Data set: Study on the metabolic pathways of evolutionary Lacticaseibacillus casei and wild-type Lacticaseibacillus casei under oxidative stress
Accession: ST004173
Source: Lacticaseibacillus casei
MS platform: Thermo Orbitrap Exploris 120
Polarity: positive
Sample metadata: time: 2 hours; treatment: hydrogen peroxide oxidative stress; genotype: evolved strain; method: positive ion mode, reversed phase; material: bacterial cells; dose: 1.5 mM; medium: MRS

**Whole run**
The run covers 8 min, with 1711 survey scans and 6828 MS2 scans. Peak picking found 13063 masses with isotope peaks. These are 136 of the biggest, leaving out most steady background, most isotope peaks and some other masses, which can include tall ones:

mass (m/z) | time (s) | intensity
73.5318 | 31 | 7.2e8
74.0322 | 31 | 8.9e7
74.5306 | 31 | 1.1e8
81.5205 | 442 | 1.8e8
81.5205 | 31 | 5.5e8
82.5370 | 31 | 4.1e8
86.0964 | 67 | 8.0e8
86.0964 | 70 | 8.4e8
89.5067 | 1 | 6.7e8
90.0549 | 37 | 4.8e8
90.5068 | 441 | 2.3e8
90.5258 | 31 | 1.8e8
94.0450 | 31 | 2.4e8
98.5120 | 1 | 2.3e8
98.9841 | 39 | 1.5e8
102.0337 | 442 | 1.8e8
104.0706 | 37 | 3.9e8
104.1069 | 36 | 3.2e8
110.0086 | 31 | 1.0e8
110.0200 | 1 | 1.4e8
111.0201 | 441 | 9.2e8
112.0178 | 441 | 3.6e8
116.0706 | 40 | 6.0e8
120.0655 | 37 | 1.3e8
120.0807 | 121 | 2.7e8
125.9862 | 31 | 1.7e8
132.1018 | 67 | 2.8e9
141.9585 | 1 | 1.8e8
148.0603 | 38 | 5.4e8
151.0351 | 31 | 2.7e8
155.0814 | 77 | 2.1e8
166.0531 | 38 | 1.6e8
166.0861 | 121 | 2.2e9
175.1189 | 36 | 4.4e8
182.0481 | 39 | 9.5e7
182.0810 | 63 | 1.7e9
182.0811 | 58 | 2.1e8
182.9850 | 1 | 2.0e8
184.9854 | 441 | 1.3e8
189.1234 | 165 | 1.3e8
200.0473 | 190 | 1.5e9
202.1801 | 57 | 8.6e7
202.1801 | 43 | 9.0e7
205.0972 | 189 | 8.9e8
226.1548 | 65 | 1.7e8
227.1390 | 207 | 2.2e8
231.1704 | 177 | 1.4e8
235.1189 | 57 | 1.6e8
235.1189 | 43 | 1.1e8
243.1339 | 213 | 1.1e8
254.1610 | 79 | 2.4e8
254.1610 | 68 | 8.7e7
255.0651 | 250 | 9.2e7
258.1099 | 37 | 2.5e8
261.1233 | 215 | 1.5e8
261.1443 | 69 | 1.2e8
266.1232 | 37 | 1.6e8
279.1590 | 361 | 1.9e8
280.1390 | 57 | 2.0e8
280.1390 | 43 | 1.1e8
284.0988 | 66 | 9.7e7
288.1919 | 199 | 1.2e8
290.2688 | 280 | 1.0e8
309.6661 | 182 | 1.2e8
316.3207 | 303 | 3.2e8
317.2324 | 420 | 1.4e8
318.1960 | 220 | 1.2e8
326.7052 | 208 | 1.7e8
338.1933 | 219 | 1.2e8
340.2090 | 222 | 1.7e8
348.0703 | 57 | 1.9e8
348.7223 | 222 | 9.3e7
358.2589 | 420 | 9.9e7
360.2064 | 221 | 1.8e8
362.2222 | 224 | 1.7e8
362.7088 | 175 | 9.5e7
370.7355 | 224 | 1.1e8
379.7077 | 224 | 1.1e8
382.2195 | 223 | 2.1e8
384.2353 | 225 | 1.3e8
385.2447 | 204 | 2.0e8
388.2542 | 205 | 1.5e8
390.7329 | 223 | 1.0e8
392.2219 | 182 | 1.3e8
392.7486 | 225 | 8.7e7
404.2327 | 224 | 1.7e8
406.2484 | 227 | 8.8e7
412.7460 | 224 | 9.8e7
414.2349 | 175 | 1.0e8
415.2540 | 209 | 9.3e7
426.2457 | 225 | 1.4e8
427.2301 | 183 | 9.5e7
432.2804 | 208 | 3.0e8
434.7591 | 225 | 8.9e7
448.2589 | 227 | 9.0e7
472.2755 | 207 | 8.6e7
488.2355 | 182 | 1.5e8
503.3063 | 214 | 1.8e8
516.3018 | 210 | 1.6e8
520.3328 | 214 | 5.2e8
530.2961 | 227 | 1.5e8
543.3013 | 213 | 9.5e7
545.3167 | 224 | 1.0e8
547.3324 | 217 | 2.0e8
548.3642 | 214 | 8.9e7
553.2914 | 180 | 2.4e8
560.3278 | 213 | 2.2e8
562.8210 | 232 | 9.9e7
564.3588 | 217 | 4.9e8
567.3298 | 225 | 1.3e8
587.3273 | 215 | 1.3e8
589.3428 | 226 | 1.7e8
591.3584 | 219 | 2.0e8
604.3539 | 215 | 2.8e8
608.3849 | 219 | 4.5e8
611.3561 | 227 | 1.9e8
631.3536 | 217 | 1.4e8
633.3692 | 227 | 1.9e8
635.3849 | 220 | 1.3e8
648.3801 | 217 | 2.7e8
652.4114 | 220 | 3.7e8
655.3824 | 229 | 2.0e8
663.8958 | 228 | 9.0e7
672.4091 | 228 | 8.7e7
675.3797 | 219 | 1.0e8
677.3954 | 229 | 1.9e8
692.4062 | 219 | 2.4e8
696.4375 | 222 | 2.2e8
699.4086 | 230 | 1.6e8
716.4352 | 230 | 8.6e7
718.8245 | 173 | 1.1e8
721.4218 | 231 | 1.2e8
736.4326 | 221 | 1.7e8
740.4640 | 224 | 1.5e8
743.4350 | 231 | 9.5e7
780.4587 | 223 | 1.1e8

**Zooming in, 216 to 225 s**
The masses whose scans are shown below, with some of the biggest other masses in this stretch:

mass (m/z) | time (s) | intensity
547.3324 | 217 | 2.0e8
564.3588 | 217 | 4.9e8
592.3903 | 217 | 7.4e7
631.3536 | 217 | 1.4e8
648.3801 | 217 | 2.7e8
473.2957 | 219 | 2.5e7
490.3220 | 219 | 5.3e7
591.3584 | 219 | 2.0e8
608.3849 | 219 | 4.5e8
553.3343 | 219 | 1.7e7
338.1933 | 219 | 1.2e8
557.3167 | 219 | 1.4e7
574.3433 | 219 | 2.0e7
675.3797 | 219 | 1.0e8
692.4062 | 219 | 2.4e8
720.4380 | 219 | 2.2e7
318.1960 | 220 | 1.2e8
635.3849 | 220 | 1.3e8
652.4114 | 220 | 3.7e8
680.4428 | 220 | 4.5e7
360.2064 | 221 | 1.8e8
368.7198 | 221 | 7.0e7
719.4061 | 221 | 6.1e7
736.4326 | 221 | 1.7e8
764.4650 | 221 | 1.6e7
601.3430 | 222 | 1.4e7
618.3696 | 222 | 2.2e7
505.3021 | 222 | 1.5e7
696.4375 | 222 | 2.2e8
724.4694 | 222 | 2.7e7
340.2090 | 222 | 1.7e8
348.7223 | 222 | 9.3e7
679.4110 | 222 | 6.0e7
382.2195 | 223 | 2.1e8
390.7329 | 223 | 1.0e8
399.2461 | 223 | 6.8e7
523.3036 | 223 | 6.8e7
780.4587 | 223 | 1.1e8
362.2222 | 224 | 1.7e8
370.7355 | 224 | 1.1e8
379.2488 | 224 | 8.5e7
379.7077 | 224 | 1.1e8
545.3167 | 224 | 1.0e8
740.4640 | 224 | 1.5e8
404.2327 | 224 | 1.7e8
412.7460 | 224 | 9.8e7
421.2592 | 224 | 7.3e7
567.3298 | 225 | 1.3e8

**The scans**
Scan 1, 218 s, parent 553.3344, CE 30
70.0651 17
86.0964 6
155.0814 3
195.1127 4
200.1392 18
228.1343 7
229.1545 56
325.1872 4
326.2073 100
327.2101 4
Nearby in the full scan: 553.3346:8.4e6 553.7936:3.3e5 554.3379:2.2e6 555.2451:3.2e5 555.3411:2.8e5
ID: Tentatively CCC(C)C(NC(=O)C(N)CC(N)=O)C(=O)N1CCCC1C(=O)N1CCCC1C(=O)NC(CC(C)C)C(=O)O or a related isomer (C26H44N6O7, [M+H]+). Estimated probability 0.53. Class: Polypeptides.
Fragment ions:
70.0651 = C4H8N+
86.0964 = C5H12N+
195.1127 = C10H15N2O2+
200.1392 = C9H18N3O2+
228.1343 = C10H18N3O3+
229.1545 = C11H21N2O3+
326.2073 = C16H28N3O4+

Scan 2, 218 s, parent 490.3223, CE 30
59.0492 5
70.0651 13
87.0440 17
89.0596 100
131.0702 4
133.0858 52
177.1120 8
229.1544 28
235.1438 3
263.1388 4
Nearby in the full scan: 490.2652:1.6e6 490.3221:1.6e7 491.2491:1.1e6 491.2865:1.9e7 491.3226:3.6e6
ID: Likely formula C21H44O11 ([M+NH4]+, ion C21H48NO11+). Estimated probability 0.90. Class: Organooxygen compounds. A better scan would help confirm this.
Fragment ions:
59.0492 = C3H7O+
87.0440 = C4H7O2+
89.0596 = C4H9O2+
133.0858 = C6H13O3+
177.1120 = C8H17O4+

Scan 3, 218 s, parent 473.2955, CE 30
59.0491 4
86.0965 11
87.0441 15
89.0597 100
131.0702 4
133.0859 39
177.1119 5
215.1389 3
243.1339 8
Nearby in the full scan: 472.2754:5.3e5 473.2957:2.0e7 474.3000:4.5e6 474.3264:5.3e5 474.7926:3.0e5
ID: Appears at about the same time as scan 2, and the two masses fit one molecule, C21H44O11, as [M+NH4]+ there and [M+H]+ here. From this scan alone: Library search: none. No confident formula. By mass alone: 133.0859 C6H13O3+, 89.0597 C4H9O2+, 87.0441 C4H7O2+, 86.0965 C5H12N+.

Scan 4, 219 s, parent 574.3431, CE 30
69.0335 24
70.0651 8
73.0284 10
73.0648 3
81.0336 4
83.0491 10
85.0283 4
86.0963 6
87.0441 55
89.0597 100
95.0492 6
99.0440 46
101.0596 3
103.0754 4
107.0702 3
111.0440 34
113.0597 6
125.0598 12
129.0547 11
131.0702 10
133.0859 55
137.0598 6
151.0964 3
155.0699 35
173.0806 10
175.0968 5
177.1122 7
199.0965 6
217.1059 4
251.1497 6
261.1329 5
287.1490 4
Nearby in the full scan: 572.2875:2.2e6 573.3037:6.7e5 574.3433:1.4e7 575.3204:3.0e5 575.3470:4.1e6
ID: Likely formula C25H48O13 ([M+NH4]+, ion C25H52NO13+). Estimated probability 0.78.
Fragment ions:
69.0335 = C4H5O+
73.0284 = C3H5O2+
81.0336 = C5H5O+
83.0491 = C5H7O+
87.0441 = C4H7O2+
89.0597 = C4H9O2+
95.0492 = C6H7O+
99.0440 = C5H7O2+
103.0754 = C5H11O2+
111.0440 = C6H7O2+
113.0597 = C6H9O2+
125.0598 = C7H9O2+
129.0547 = C6H9O3+
131.0702 = C6H11O3+
133.0859 = C6H13O3+
137.0598 = C8H9O2+
155.0699 = C8H11O3+
173.0806 = C8H13O4+
175.0968 = C8H15O4+
177.1122 = C8H17O4+
199.0965 = C10H15O4+
251.1497 = C11H23O6+
261.1329 = C12H21O6+

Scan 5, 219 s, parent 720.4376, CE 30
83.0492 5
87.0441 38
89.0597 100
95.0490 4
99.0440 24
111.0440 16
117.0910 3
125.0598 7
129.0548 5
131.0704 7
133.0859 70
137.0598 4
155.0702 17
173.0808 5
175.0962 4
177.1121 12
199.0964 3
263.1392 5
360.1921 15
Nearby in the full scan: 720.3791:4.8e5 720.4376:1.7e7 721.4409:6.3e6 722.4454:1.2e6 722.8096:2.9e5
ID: Tentatively HO-PEG15-OH, OCCOCCOCCOCCOCCOCCOCCOCCOCCOCCOCCOCCOCCOCCOCCO (C30H62O16, [M+CH3CN+H]+). Another ion of the same compound would help confirm this. Estimated probability 0.50.
Fragment ions:
83.0492 = C5H7O+
87.0441 = C4H7O2+
89.0597 = C4H9O2+
99.0440 = C5H7O2+
111.0440 = C6H7O2+
125.0598 = C7H9O2+
129.0548 = C6H9O3+
131.0704 = C6H11O3+
133.0859 = C6H13O3+
155.0702 = C8H11O3+
173.0808 = C8H13O4+
177.1121 = C8H17O4+
360.1921 = C21H28O5+•

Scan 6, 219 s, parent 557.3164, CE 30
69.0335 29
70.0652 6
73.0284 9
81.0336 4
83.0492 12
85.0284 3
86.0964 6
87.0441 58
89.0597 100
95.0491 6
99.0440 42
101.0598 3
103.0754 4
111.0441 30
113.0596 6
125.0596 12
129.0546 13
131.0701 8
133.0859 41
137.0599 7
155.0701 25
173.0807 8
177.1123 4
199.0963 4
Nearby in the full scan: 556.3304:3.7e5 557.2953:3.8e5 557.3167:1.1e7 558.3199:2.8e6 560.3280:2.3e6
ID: Elutes with scan 4, and the two masses fit one molecule, C25H48O13, as [M+NH4]+ there and [M+H]+ here. So this ion is probably C25H49O13+.
Fragment ions:
69.0335 = C4H5O+
73.0284 = C3H5O2+
83.0492 = C5H7O+
87.0441 = C4H7O2+
89.0597 = C4H9O2+
95.0491 = C6H7O+
99.0440 = C5H7O2+
111.0441 = C6H7O2+
113.0596 = C6H9O2+
125.0596 = C7H9O2+
129.0546 = C6H9O3+
131.0701 = C6H11O3+
133.0859 = C6H13O3+
137.0599 = C8H9O2+
155.0701 = C8H11O3+
173.0807 = C8H13O4+

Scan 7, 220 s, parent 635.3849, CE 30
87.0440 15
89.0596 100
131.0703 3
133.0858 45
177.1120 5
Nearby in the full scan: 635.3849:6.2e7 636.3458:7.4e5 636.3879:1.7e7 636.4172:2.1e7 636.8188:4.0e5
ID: [M+H]+ of C28H58O15, probably HO-PEG14-OH, OCCOCCOCCOCCOCCOCCOCCOCCOCCOCCOCCOCCOCCOCCO. Estimated probability 0.83. Class: Organooxygen compounds.
Ranked candidates for C28H58O15 [M+H]+:
0.83 HO-PEG14-OH, OCCOCCOCCOCCOCCOCCOCCOCCOCCOCCOCCOCCOCCOCCO
0.17 none of these
Fragment ions:
87.0440 = C4H7O2+
89.0596 = C4H9O2+ from *CCOCCO
133.0858 = C6H13O3+ from *CCOCCOCCO
177.1120 = C8H17O4+ from *CCOCCOCCOCCO

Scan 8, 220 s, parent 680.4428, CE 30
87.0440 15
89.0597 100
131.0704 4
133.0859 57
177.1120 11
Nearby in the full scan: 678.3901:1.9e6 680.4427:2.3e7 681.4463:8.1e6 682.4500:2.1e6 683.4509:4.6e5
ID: Likely formula C30H62O15 ([M+NH4]+, ion C30H66NO15+). Estimated probability 0.87. Class: Organooxygen compounds.
Ranked candidates for C30H62O15 [M+NH4]+:
0.43 CCOCCOCCOCCOCCOCCOCCOCCOCCOCCOCCOCCOCCOCCOCCO
0.17 OCCOCCOCCOCCOCCOCCOCCCCOCCOCCOCCOCCOCCOCCOCCO
0.40 none of these
Fragment ions:
87.0440 = C4H7O2+
89.0597 = C4H9O2+
133.0859 = C6H13O3+
177.1120 = C8H17O4+

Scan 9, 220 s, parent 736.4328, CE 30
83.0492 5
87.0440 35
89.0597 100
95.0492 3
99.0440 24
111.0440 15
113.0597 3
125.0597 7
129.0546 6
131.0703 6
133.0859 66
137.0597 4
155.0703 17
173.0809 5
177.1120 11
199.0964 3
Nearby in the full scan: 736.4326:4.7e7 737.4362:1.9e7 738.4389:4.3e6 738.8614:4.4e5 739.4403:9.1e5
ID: Likely formula C32H62O17 ([M+NH4]+, ion C32H66NO17+). Estimated probability 0.88.
Ranked candidates for C32H62O17 [M+NH4]+:
0.12 OCCOCCOCCOCCOCCOCCOCCOC1COC2C(OCCOCCOCCOCCOCCOCCO)COC12 (in silico)
0.88 none of these
Fragment ions:
83.0492 = C5H7O+
87.0440 = C4H7O2+
89.0597 = C4H9O2+
99.0440 = C5H7O2+
111.0440 = C6H7O2+
125.0597 = C7H9O2+
129.0546 = C6H9O3+
131.0703 = C6H11O3+
133.0859 = C6H13O3+
137.0597 = C8H9O2+
155.0703 = C8H11O3+
173.0809 = C8H13O4+
177.1120 = C8H17O4+

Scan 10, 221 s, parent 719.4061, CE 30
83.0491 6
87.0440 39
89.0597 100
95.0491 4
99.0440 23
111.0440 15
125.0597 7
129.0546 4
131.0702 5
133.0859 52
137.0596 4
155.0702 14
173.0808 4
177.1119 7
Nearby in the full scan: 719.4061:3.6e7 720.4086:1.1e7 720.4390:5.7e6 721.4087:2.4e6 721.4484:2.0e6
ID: Appears at about the same time as scan 9, and the two masses fit one molecule, C32H62O17, as [M+NH4]+ there and [M+H]+ here. So this ion is probably C32H63O17+.
Fragment ions:
83.0491 = C5H7O+
87.0440 = C4H7O2+
89.0597 = C4H9O2+
99.0440 = C5H7O2+
111.0440 = C6H7O2+
125.0597 = C7H9O2+
129.0546 = C6H9O3+
131.0702 = C6H11O3+
133.0859 = C6H13O3+
155.0702 = C8H11O3+
177.1119 = C8H17O4+

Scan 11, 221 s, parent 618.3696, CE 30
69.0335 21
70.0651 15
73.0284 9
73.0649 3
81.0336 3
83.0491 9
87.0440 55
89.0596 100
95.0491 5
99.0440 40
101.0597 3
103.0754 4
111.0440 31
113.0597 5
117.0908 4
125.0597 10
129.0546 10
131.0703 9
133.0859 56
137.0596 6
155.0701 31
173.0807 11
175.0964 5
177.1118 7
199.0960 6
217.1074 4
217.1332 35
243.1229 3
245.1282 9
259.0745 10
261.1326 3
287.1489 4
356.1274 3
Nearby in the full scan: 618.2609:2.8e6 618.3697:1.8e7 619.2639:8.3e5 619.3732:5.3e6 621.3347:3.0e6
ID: Likely formula C27H52O14 ([M+NH4]+, ion C27H56NO14+). Estimated probability 0.85.
Fragment ions:
69.0335 = C4H5O+
73.0284 = C3H5O2+
83.0491 = C5H7O+
87.0440 = C4H7O2+
89.0596 = C4H9O2+
95.0491 = C6H7O+
99.0440 = C5H7O2+
103.0754 = C5H11O2+
111.0440 = C6H7O2+
113.0597 = C6H9O2+
125.0597 = C7H9O2+
129.0546 = C6H9O3+
131.0703 = C6H11O3+
133.0859 = C6H13O3+
137.0596 = C8H9O2+
155.0701 = C8H11O3+
173.0807 = C8H13O4+
175.0964 = C8H15O4+
177.1118 = C8H17O4+
199.0960 = C10H15O4+
217.1074 = C10H17O5+
259.0745 = C18H11O2+

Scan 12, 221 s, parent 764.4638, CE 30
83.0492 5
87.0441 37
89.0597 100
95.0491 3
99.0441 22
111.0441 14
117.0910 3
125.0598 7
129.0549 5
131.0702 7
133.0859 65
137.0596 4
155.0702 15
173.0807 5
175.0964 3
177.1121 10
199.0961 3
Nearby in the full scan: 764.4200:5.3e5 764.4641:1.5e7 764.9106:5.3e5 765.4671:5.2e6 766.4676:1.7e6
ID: Tentatively HO-PEG16-OH, OCCOCCOCCOCCOCCOCCOCCOCCOCCOCCOCCOCCOCCOCCOCCOCCO (C32H66O17, [M+CH3CN+H]+). Another ion of the same compound would help confirm this. Estimated probability 0.55.
Fragment ions:
83.0492 = C5H7O+
87.0441 = C4H7O2+
89.0597 = C4H9O2+
99.0441 = C5H7O2+
111.0441 = C6H7O2+
125.0598 = C7H9O2+
129.0549 = C6H9O3+
131.0702 = C6H11O3+
133.0859 = C6H13O3+
137.0596 = C8H9O2+
155.0702 = C8H11O3+
173.0807 = C8H13O4+
177.1121 = C8H17O4+

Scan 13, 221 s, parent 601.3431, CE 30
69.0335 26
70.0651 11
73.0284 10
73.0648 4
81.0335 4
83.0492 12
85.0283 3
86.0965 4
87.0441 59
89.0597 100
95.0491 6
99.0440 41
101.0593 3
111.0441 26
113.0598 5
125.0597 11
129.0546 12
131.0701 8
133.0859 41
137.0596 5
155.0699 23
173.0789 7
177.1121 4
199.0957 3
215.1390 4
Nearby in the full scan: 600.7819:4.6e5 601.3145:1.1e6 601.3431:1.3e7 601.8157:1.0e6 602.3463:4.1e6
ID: Comes out with scan 11, and the two masses fit one molecule, C27H52O14, as [M+NH4]+ there and [M+H]+ here. From this scan alone: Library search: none. No confident formula. By mass alone: 155.0699 C8H11O3+, 137.0596 C8H9O2+, 133.0859 C6H13O3+, 131.0701 C6H11O3+, 129.0546 C6H9O3+, 125.0597 C7H9O2+, 113.0598 C6H9O2+, 111.0441 C6H7O2+, 99.0440 C5H7O2+, 95.0491 C6H7O+, 89.0597 C4H9O2+, 87.0441 C4H7O2+, 83.0492 C5H7O+, 73.0284 C3H5O2+, 70.0651 C4H8N+, 69.0335 C4H5O+.

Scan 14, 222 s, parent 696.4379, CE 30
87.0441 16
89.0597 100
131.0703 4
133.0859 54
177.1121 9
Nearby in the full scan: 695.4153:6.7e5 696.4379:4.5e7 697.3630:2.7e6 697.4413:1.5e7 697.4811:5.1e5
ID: [M+NH4]+ of C30H62O16, probably HO-PEG15-OH, OCCOCCOCCOCCOCCOCCOCCOCCOCCOCCOCCOCCOCCOCCOCCO. Estimated probability 0.89. Class: Organooxygen compounds.
Ranked candidates for C30H62O16 [M+NH4]+:
0.89 HO-PEG15-OH, OCCOCCOCCOCCOCCOCCOCCOCCOCCOCCOCCOCCOCCOCCOCCO
0.11 none of these
Fragment ions:
87.0441 = C4H7O2+
89.0597 = C4H9O2+ from *CCOCCO
133.0859 = C6H13O3+ from *CCOCCOCCO
177.1121 = C8H17O4+ from *CCOCCOCCOCCO

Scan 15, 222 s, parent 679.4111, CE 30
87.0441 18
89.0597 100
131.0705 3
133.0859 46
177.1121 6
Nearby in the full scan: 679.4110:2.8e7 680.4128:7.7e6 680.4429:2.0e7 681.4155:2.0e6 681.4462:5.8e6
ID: Comes out with scan 14, and together they fit one molecule, C30H62O16, as [M+NH4]+ there and [M+H]+ here. [M+H]+ of C30H62O16, probably HO-PEG15-OH, OCCOCCOCCOCCOCCOCCOCCOCCOCCOCCOCCOCCOCCOCCOCCO. Estimated probability 0.86.
Ranked candidates for C30H62O16 [M+H]+:
0.86 HO-PEG15-OH, OCCOCCOCCOCCOCCOCCOCCOCCOCCOCCOCCOCCOCCOCCOCCO
0.14 none of these
Fragment ions:
87.0441 = C4H7O2+
89.0597 = C4H9O2+ from *CCOCCO
133.0859 = C6H13O3+ from *CCOCCOCCO
177.1121 = C8H17O4+ from *CCOCCOCCOCCO

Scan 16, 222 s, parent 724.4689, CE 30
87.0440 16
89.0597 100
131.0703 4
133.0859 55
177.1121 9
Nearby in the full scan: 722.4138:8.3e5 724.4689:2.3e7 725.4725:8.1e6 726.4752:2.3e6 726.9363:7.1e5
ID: Tentative composition C32H70NO16+. Estimated probability 0.59.
Ranked candidates for C32H66O16 [M+NH4]+:
0.11 OCCOCCOCCOCCOCCOCCOCCOCCCCOCCOCCOCCOCCOCCOCCOCCO (in silico)
0.04 CCOCCOCCOCCOCCOCCOCCOCCOCCOCCOCCOCCOCCOCCOCCOCCO
0.85 none of these
Fragment ions:
87.0440 = C4H7O2+
89.0597 = C4H9O2+
133.0859 = C6H13O3+
177.1121 = C8H17O4+

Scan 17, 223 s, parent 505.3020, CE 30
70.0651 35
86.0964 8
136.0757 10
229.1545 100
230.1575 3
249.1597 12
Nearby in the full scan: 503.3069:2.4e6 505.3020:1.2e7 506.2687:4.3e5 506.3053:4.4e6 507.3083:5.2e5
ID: Tentatively CCC(C)C(NC(=O)C1CCCN1C(=O)C(NC(=O)C(N)Cc1ccc(O)cc1)C(C)CC)C(=O)O or a related isomer (C26H40N4O6, [M+H]+). Estimated probability 0.53.
Fragment ions:
70.0651 = C4H8N+
86.0964 = C5H12N+
136.0757 = C8H10NO+
229.1545 = C11H21N2O3+
249.1597 = C14H21N2O2+

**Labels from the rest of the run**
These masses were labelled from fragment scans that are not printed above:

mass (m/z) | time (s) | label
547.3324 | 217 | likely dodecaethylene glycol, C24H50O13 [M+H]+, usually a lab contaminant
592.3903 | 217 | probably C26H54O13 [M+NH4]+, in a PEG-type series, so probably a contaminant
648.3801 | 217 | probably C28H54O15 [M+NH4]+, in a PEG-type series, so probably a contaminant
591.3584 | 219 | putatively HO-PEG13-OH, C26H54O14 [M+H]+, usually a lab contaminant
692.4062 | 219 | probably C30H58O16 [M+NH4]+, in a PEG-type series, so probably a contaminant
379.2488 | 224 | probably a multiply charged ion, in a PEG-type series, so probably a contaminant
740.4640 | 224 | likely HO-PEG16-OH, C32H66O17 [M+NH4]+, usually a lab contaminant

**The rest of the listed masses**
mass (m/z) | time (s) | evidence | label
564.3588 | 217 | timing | probably [M+NH4]+ of the molecule that gives 547.3324 (likely dodecaethylene glycol), usually a lab contaminant
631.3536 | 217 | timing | probably [M+H]+ of the molecule that gives 648.3801 (C28H54O15), in a PEG-type series, so probably a contaminant
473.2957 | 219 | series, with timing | probably [M+H]+ of the molecule that gives 490.3220 (C21H44O11), in a PEG-type series, so probably a contaminant
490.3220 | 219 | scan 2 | probably C21H44O11 [M+NH4]+, in a PEG-type series, so probably a contaminant
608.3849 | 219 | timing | probably [M+NH4]+ of the molecule that gives 591.3584 (putatively HO-PEG13-OH), usually a lab contaminant
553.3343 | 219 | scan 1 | tentatively CCC(C)C(NC(=O)C(N)CC(N)=O)C(=O)N1CCCC1C(=O)N1CCCC1C(=O)NC(CC(C)C)C(=O)O or an isomer, C26H44N6O7 [M+H]+
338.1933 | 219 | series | probably an ethoxylated polymer, in a series 44.026 Da apart in neutral mass
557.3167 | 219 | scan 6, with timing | probably [M+H]+ of the molecule that gives 574.3433 (C25H48O13), in a PEG-type series, so probably a contaminant
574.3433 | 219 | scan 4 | probably C25H48O13 [M+NH4]+, in a PEG-type series, so probably a contaminant
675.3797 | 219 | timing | probably [M+H]+ of the molecule that gives 692.4062 (C30H58O16), in a PEG-type series, so probably a contaminant
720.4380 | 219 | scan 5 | tentatively HO-PEG15-OH, C30H62O16 [M+CH3CN+H]+, usually a lab contaminant
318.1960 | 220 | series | probably an ethoxylated polymer, in a series 44.026 Da apart in neutral mass
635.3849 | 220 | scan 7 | likely HO-PEG14-OH, C28H58O15 [M+H]+, usually a lab contaminant
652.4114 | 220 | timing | probably [M+NH4]+ of the molecule that gives 635.3849 (likely HO-PEG14-OH), usually a lab contaminant
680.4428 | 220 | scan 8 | probably C30H62O15 [M+NH4]+, in a PEG-type series, so probably a contaminant
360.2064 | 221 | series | probably an ethoxylated polymer, in a series 44.026 Da apart in neutral mass
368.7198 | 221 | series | probably an ethoxylated polymer, in a series 44.026 Da apart in neutral mass
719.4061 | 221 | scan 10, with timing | probably [M+H]+ of the molecule that gives 736.4326 (C32H62O17), in a PEG-type series, so probably a contaminant
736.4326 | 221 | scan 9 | probably C32H62O17 [M+NH4]+, in a PEG-type series, so probably a contaminant
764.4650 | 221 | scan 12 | tentatively HO-PEG16-OH, C32H66O17 [M+CH3CN+H]+, usually a lab contaminant
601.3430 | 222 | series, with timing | probably [M+H]+ of the molecule that gives 618.3696 (C27H52O14), in a PEG-type series, so probably a contaminant
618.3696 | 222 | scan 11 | probably C27H52O14 [M+NH4]+, in a PEG-type series, so probably a contaminant
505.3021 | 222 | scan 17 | tentatively CCC(C)C(NC(=O)C1CCCN1C(=O)C(NC(=O)C(N)Cc1ccc(O)cc1)C(C)CC)C(=O)O or an isomer, C26H40N4O6 [M+H]+
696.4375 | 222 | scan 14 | likely HO-PEG15-OH, C30H62O16 [M+NH4]+, usually a lab contaminant
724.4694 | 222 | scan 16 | tentatively C32H70NO16+, in a PEG-type series, so probably a contaminant
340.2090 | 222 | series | probably an ethoxylated polymer, in a series 44.026 Da apart in neutral mass
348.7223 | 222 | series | probably an ethoxylated polymer, in a series 44.026 Da apart in neutral mass
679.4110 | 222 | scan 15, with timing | probably [M+H]+ of the molecule that gives 696.4375 (likely HO-PEG15-OH), usually a lab contaminant
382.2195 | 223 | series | probably an ethoxylated polymer, in a series 44.026 Da apart in neutral mass
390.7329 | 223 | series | probably an ethoxylated polymer, in a series 44.026 Da apart in neutral mass
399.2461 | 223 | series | probably an ethoxylated polymer, in a series 44.026 Da apart in neutral mass
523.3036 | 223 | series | probably an ethoxylated polymer, in a series 44.026 Da apart in neutral mass
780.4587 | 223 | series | probably an ethoxylated polymer, in a series 44.026 Da apart in neutral mass
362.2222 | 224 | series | probably an ethoxylated polymer, in a series 44.026 Da apart in neutral mass
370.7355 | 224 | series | probably an ethoxylated polymer, in a series 44.026 Da apart in neutral mass
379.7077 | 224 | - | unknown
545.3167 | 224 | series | probably an ethoxylated polymer, in a series 44.026 Da apart in neutral mass
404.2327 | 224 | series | probably an ethoxylated polymer, in a series 44.026 Da apart in neutral mass
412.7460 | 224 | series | probably an ethoxylated polymer, in a series 44.026 Da apart in neutral mass
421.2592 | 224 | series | probably an ethoxylated polymer, in a series 44.026 Da apart in neutral mass
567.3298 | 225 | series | probably an ethoxylated polymer, in a series 44.026 Da apart in neutral mass

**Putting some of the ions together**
- At 217 s, 2 masses probably come from one molecule, likely dodecaethylene glycol (C24H50O13), usually a lab contaminant: 547.3324 [M+H]+ and 564.3588 [M+NH4]+.
- At 217 s, 2 masses probably come from one molecule, C28H54O15, in a PEG-type series, so probably a contaminant: 648.3801 [M+NH4]+ and 631.3536 [M+H]+.
- At 219 s, 2 masses probably come from one molecule, putatively HO-PEG13-OH (C26H54O14), usually a lab contaminant: 591.3584 [M+H]+ and 608.3849 [M+NH4]+.
- At 219 s, 2 masses probably come from one molecule, C21H44O11, in a PEG-type series, so probably a contaminant: 490.3220 [M+NH4]+ and 473.2957 [M+H]+.
- At 219 s, 2 masses probably come from one molecule, C25H48O13, in a PEG-type series, so probably a contaminant: 574.3433 [M+NH4]+ and 557.3167 [M+H]+.
- At 219 s, 2 masses probably come from one molecule, C30H58O16, in a PEG-type series, so probably a contaminant: 692.4062 [M+NH4]+ and 675.3797 [M+H]+.
- At 220 s, 2 masses probably come from one molecule, likely HO-PEG14-OH (C28H58O15), usually a lab contaminant: 635.3849 [M+H]+ and 652.4114 [M+NH4]+.
- At 221 s, 2 masses probably come from one molecule, C32H62O17, in a PEG-type series, so probably a contaminant: 736.4326 [M+NH4]+ and 719.4061 [M+H]+.
- At 222 s, 2 masses probably come from one molecule, C27H52O14, in a PEG-type series, so probably a contaminant: 618.3696 [M+NH4]+ and 601.3430 [M+H]+.
- At 222 s, 2 masses probably come from one molecule, likely HO-PEG15-OH (C30H62O16), usually a lab contaminant: 696.4375 [M+NH4]+ and 679.4110 [M+H]+.